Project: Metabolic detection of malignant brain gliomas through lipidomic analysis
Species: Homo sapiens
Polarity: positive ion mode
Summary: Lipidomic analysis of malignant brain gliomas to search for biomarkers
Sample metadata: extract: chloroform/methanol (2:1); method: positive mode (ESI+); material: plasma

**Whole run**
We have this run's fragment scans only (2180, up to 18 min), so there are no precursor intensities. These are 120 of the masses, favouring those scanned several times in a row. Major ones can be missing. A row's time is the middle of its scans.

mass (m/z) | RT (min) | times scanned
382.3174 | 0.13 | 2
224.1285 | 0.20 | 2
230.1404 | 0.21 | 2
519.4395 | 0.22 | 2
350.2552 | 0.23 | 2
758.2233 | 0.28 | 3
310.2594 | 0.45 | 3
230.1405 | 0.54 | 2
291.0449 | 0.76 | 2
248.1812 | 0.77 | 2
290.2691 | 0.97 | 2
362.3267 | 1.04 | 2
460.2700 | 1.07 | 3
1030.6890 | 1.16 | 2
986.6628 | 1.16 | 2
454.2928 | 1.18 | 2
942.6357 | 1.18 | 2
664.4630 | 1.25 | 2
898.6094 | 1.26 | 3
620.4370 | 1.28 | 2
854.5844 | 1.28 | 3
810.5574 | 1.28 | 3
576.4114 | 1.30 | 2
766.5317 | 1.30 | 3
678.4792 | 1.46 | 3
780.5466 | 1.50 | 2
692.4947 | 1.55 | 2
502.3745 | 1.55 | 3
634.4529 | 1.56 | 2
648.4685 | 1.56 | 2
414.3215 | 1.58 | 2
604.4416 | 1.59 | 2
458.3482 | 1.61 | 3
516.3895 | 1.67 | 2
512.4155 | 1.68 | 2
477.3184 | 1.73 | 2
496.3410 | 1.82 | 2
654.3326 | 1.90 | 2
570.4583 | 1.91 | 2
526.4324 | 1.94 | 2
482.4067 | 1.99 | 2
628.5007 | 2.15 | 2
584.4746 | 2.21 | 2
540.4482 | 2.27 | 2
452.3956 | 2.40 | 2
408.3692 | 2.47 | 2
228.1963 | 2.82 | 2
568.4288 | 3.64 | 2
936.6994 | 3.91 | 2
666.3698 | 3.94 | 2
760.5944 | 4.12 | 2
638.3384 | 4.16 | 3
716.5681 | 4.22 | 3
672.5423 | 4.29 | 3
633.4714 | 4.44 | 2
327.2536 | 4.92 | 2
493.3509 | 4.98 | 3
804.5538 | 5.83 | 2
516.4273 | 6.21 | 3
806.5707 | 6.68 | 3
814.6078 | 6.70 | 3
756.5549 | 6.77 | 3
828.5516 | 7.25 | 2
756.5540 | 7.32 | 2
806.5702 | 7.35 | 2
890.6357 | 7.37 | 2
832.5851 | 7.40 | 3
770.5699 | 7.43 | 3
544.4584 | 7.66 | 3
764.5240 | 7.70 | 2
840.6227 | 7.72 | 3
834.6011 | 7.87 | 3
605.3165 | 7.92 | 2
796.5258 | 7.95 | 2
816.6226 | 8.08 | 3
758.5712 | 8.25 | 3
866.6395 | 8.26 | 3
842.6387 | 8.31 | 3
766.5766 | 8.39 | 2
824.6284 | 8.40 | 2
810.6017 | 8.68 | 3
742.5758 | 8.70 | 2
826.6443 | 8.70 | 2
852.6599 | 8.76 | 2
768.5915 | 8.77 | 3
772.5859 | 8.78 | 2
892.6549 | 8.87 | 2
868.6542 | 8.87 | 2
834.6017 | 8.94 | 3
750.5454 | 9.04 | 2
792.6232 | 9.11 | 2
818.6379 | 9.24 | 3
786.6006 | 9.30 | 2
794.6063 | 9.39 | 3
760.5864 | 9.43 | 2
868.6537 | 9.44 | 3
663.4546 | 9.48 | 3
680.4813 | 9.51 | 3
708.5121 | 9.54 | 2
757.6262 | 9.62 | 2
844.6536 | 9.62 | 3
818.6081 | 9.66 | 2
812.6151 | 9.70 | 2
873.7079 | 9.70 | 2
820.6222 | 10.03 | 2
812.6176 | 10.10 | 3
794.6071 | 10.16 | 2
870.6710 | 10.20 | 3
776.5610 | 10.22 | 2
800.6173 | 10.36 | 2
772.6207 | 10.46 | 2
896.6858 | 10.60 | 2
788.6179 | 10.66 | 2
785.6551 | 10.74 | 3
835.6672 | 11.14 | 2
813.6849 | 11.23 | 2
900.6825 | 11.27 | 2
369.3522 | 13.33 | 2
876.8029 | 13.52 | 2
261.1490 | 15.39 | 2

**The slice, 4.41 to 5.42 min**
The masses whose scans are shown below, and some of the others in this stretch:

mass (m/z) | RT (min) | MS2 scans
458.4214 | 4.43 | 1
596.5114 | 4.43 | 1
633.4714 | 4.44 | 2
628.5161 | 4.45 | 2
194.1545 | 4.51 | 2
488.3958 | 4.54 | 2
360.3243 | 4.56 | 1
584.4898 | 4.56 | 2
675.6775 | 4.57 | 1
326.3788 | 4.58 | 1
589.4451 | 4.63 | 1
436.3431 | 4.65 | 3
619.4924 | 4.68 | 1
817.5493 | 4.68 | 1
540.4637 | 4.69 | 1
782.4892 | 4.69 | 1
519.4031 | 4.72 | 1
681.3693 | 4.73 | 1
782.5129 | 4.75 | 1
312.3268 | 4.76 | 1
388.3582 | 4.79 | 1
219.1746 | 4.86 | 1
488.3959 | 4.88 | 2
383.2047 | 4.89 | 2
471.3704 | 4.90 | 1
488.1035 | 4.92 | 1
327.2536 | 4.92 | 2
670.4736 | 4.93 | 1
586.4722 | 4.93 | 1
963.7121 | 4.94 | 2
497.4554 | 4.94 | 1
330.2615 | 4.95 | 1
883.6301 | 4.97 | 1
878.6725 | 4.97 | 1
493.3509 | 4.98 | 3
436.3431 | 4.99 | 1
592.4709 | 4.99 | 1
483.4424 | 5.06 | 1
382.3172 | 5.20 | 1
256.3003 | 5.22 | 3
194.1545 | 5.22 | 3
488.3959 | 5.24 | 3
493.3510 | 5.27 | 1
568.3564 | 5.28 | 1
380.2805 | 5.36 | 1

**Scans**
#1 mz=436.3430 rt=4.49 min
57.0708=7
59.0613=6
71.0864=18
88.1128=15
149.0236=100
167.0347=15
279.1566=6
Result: Likely formula C26H42O4 ([M+NH4]+, ion C26H46NO4+). Estimated probability 0.91. Likely class: Benzene and substituted derivatives.
Peaks:
  167.0347 C8H7O4+
  149.0236 C8H5O3+
  71.0864 C5H11+
  57.0708 C4H9+
Ranked candidates for C26H42O4 [M+NH4]+:
  Dinonyl phthalate, CCCCCCCCCOC(=O)c1ccccc1C(=O)OCCCCCCCCC: 11%
  Octyl decyl phthalate, CCCCCCCCCCOC(=O)c1ccccc1C(=O)OCCCCCCCC: 5%
  1-O-heptyl 2-O-undecyl benzene-1,2-dicarboxylate, CCCCCCCCCCCOC(=O)c1ccccc1C(=O)OCCCCCCC: 4%
  bis(2-ethylheptyl) benzene-1,2-dicarboxylate, CCCCCC(CC)COC(=O)c1ccccc1C(=O)OCC(CC)CCCCC: 3%
  other: 77%

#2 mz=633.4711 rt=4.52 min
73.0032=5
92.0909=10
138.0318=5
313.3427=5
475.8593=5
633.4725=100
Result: Ion formula C36H66NaO7+; adduct and structure open. This ion alone may not settle the call.

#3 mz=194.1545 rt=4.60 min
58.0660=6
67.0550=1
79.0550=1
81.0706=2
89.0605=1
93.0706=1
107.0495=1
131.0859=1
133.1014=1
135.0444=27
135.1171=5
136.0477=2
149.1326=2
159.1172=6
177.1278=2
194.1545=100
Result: Likely formula C12H19NO ([M+H]+, ion C12H20NO+).

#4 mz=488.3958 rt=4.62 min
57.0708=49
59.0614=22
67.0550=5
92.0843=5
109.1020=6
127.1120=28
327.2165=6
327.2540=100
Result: Ion formula probably C27H54NO6+.
Peaks:
  327.2540 C19H35O4+
  127.1120 C8H15O+
  109.1020 C8H13+
  67.0550 C5H7+
  57.0708 C4H9+

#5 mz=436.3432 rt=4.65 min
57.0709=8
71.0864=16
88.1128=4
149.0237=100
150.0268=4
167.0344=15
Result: Likely formula C26H42O4 ([M+NH4]+, ion C26H46NO4+). Estimated probability 0.93. Likely class: Benzene and substituted derivatives.
Peaks:
  167.0344 C8H7O4+
  149.0237 C8H5O3+
  71.0864 C5H11+
  57.0709 C4H9+
Ranked candidates for C26H42O4 [M+NH4]+:
  Dinonyl phthalate, CCCCCCCCCOC(=O)c1ccccc1C(=O)OCCCCCCCCC: 11%
  Octyl decyl phthalate, CCCCCCCCCCOC(=O)c1ccccc1C(=O)OCCCCCCCC: 5%
  1-O-heptyl 2-O-undecyl benzene-1,2-dicarboxylate, CCCCCCCCCCCOC(=O)c1ccccc1C(=O)OCCCCCCC: 4%
  bis(2-ethylheptyl) benzene-1,2-dicarboxylate, CCCCCC(CC)COC(=O)c1ccccc1C(=O)OCC(CC)CCCCC: 3%
  other: 77%

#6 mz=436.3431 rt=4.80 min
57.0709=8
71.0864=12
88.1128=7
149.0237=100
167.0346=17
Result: Likely formula C26H42O4 ([M+NH4]+, ion C26H46NO4+). Estimated probability 0.92. Likely class: Benzene and substituted derivatives.
Peaks:
  167.0346 C8H7O4+
  149.0237 C8H5O3+
  71.0864 C5H11+
  57.0709 C4H9+
Ranked candidates for C26H42O4 [M+NH4]+:
  Dinonyl phthalate, CCCCCCCCCOC(=O)c1ccccc1C(=O)OCCCCCCCCC: 11%
  Octyl decyl phthalate, CCCCCCCCCCOC(=O)c1ccccc1C(=O)OCCCCCCCC: 5%
  1-O-heptyl 2-O-undecyl benzene-1,2-dicarboxylate, CCCCCCCCCCCOC(=O)c1ccccc1C(=O)OCCCCCCC: 4%
  bis(2-ethylheptyl) benzene-1,2-dicarboxylate, CCCCCC(CC)COC(=O)c1ccccc1C(=O)OCC(CC)CCCCC: 3%
  other: 77%

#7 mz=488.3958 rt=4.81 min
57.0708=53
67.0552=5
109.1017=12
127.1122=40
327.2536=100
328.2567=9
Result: Ion formula probably C27H54NO6+.
Peaks:
  327.2536 C19H35O4+
  127.1122 C8H15O+
  109.1017 C8H13+
  67.0552 C5H7+
  57.0708 C4H9+

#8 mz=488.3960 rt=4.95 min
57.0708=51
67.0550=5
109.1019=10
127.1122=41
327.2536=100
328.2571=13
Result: Ion formula probably C27H54NO6+.
Peaks:
  327.2536 C19H35O4+
  127.1122 C8H15O+
  109.1019 C8H13+
  67.0550 C5H7+
  57.0708 C4H9+

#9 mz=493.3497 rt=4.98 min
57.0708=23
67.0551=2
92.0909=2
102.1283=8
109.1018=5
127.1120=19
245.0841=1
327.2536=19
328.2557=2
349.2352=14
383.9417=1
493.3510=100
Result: Ion formula probably C27H50NaO6+.
Peaks:
  493.3510 C27H50NaO6+ precursor
  327.2536 C19H35O4+
  127.1120 C8H15O+
  109.1018 C8H13+
  67.0551 C5H7+
  57.0708 C4H9+

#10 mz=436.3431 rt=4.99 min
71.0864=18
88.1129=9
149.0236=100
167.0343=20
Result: Likely formula C26H42O4 ([M+NH4]+, ion C26H46NO4+). Estimated probability 0.93. Likely class: Benzene and substituted derivatives.
Peaks:
  167.0343 C8H7O4+
  149.0236 C8H5O3+
  71.0864 C5H11+
Ranked candidates for C26H42O4 [M+NH4]+:
  Dinonyl phthalate, CCCCCCCCCOC(=O)c1ccccc1C(=O)OCCCCCCCCC: 11%
  Octyl decyl phthalate, CCCCCCCCCCOC(=O)c1ccccc1C(=O)OCCCCCCCC: 5%
  1-O-heptyl 2-O-undecyl benzene-1,2-dicarboxylate, CCCCCCCCCCCOC(=O)c1ccccc1C(=O)OCCCCCCC: 4%
  bis(2-ethylheptyl) benzene-1,2-dicarboxylate, CCCCCC(CC)COC(=O)c1ccccc1C(=O)OCC(CC)CCCCC: 3%
  other: 77%

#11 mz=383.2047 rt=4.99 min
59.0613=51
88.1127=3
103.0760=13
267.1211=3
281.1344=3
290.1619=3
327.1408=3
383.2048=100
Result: Ion formula probably C18H32NaO7+. This spectrum alone may not be enough to confirm it.

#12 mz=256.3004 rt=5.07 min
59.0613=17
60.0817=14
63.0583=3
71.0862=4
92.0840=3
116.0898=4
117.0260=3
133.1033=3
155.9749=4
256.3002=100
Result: Ion formula C17H38N+; adduct and structure open.

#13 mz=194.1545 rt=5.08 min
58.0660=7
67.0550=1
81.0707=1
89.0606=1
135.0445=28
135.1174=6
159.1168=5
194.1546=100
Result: Likely formula C12H19NO ([M+H]+, ion C12H20NO+).

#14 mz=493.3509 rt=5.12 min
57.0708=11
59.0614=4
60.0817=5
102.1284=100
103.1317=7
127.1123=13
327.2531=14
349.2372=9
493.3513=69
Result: Ion formula C27H50NaO6+; adduct and structure open.

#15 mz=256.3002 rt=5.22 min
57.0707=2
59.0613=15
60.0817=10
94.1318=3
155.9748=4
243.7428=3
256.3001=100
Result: Ion formula C17H38N+; adduct and structure open.

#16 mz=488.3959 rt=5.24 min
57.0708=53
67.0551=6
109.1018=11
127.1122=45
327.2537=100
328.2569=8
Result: Ion formula probably C27H54NO6+.
Peaks:
  327.2537 C19H35O4+
  127.1122 C8H15O+
  109.1018 C8H13+
  67.0551 C5H7+
  57.0708 C4H9+

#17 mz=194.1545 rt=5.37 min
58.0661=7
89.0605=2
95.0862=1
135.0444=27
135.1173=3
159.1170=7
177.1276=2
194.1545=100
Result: Likely formula C12H19NO ([M+H]+, ion C12H20NO+).

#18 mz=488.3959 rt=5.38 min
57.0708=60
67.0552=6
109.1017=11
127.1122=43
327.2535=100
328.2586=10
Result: Ion formula probably C27H54NO6+.
Peaks:
  327.2535 C19H35O4+
  127.1122 C8H15O+
  109.1017 C8H13+
  67.0552 C5H7+
  57.0708 C4H9+

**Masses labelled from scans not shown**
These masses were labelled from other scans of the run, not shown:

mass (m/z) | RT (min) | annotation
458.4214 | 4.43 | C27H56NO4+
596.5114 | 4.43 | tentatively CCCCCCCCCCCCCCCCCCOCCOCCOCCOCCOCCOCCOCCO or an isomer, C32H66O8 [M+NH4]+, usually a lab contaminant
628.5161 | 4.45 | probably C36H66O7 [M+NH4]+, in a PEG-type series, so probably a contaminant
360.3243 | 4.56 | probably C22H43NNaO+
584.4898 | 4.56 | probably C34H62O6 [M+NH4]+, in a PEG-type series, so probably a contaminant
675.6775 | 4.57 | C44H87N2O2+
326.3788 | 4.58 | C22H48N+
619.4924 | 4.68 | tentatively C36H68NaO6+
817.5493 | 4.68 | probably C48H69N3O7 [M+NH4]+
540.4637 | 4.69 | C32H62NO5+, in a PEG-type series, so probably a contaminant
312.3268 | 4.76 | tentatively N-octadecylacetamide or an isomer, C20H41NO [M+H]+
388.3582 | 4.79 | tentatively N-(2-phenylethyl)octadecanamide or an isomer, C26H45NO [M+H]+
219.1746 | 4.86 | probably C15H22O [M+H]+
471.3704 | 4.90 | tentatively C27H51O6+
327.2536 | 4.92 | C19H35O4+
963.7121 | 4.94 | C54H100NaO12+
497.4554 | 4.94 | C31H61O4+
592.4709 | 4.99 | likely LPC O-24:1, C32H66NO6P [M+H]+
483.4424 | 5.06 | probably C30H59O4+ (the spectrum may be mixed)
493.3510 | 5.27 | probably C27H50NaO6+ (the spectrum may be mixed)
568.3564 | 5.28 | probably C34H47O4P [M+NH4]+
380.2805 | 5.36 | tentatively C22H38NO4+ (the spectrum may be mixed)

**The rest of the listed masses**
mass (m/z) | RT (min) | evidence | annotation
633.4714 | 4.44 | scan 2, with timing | probably [M+Na]+ of the molecule that gives 628.5161 (C36H66O7), in a PEG-type series, so probably a contaminant
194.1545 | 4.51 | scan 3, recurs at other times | probably C12H19NO [M+H]+ (perhaps background, or a peak's tail)
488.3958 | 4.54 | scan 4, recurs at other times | tentatively C27H54NO6+ (perhaps background, or a peak's tail)
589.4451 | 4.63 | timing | probably [M+Na]+ of the molecule that gives 584.4898 (C34H62O6), in a PEG-type series, so probably a contaminant
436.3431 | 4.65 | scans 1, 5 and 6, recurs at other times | probably C26H42O4 [M+NH4]+ (perhaps background, or a peak's tail)
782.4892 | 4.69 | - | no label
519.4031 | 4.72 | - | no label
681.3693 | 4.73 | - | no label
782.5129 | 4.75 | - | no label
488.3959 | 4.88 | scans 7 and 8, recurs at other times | tentatively C27H54NO6+ (perhaps background, or a peak's tail)
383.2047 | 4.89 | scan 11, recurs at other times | tentatively C18H32NaO7+ (perhaps background, or a peak's tail)
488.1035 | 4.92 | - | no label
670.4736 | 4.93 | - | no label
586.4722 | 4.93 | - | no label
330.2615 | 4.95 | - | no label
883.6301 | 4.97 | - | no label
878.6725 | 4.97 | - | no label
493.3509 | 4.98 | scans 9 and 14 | tentatively C27H50NaO6+
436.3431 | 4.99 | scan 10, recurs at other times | probably C26H42O4 [M+NH4]+ (perhaps background, or a peak's tail)
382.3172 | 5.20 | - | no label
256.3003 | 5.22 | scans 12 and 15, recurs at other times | probably C17H38N+ (perhaps background, or a peak's tail)
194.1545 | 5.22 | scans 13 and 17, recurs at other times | probably C12H19NO [M+H]+ (perhaps background, or a peak's tail)
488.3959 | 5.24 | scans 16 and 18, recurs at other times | tentatively C27H54NO6+ (perhaps background, or a peak's tail)

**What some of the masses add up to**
- At 4.45 min, 2 masses probably come from one molecule, C36H66O7, in a PEG-type series, so probably a contaminant: 628.5161 [M+NH4]+ and 633.4714 [M+Na]+.
- At 4.56 min, 2 masses probably come from one molecule, C34H62O6, in a PEG-type series, so probably a contaminant: 584.4898 [M+NH4]+ and 589.4451 [M+Na]+.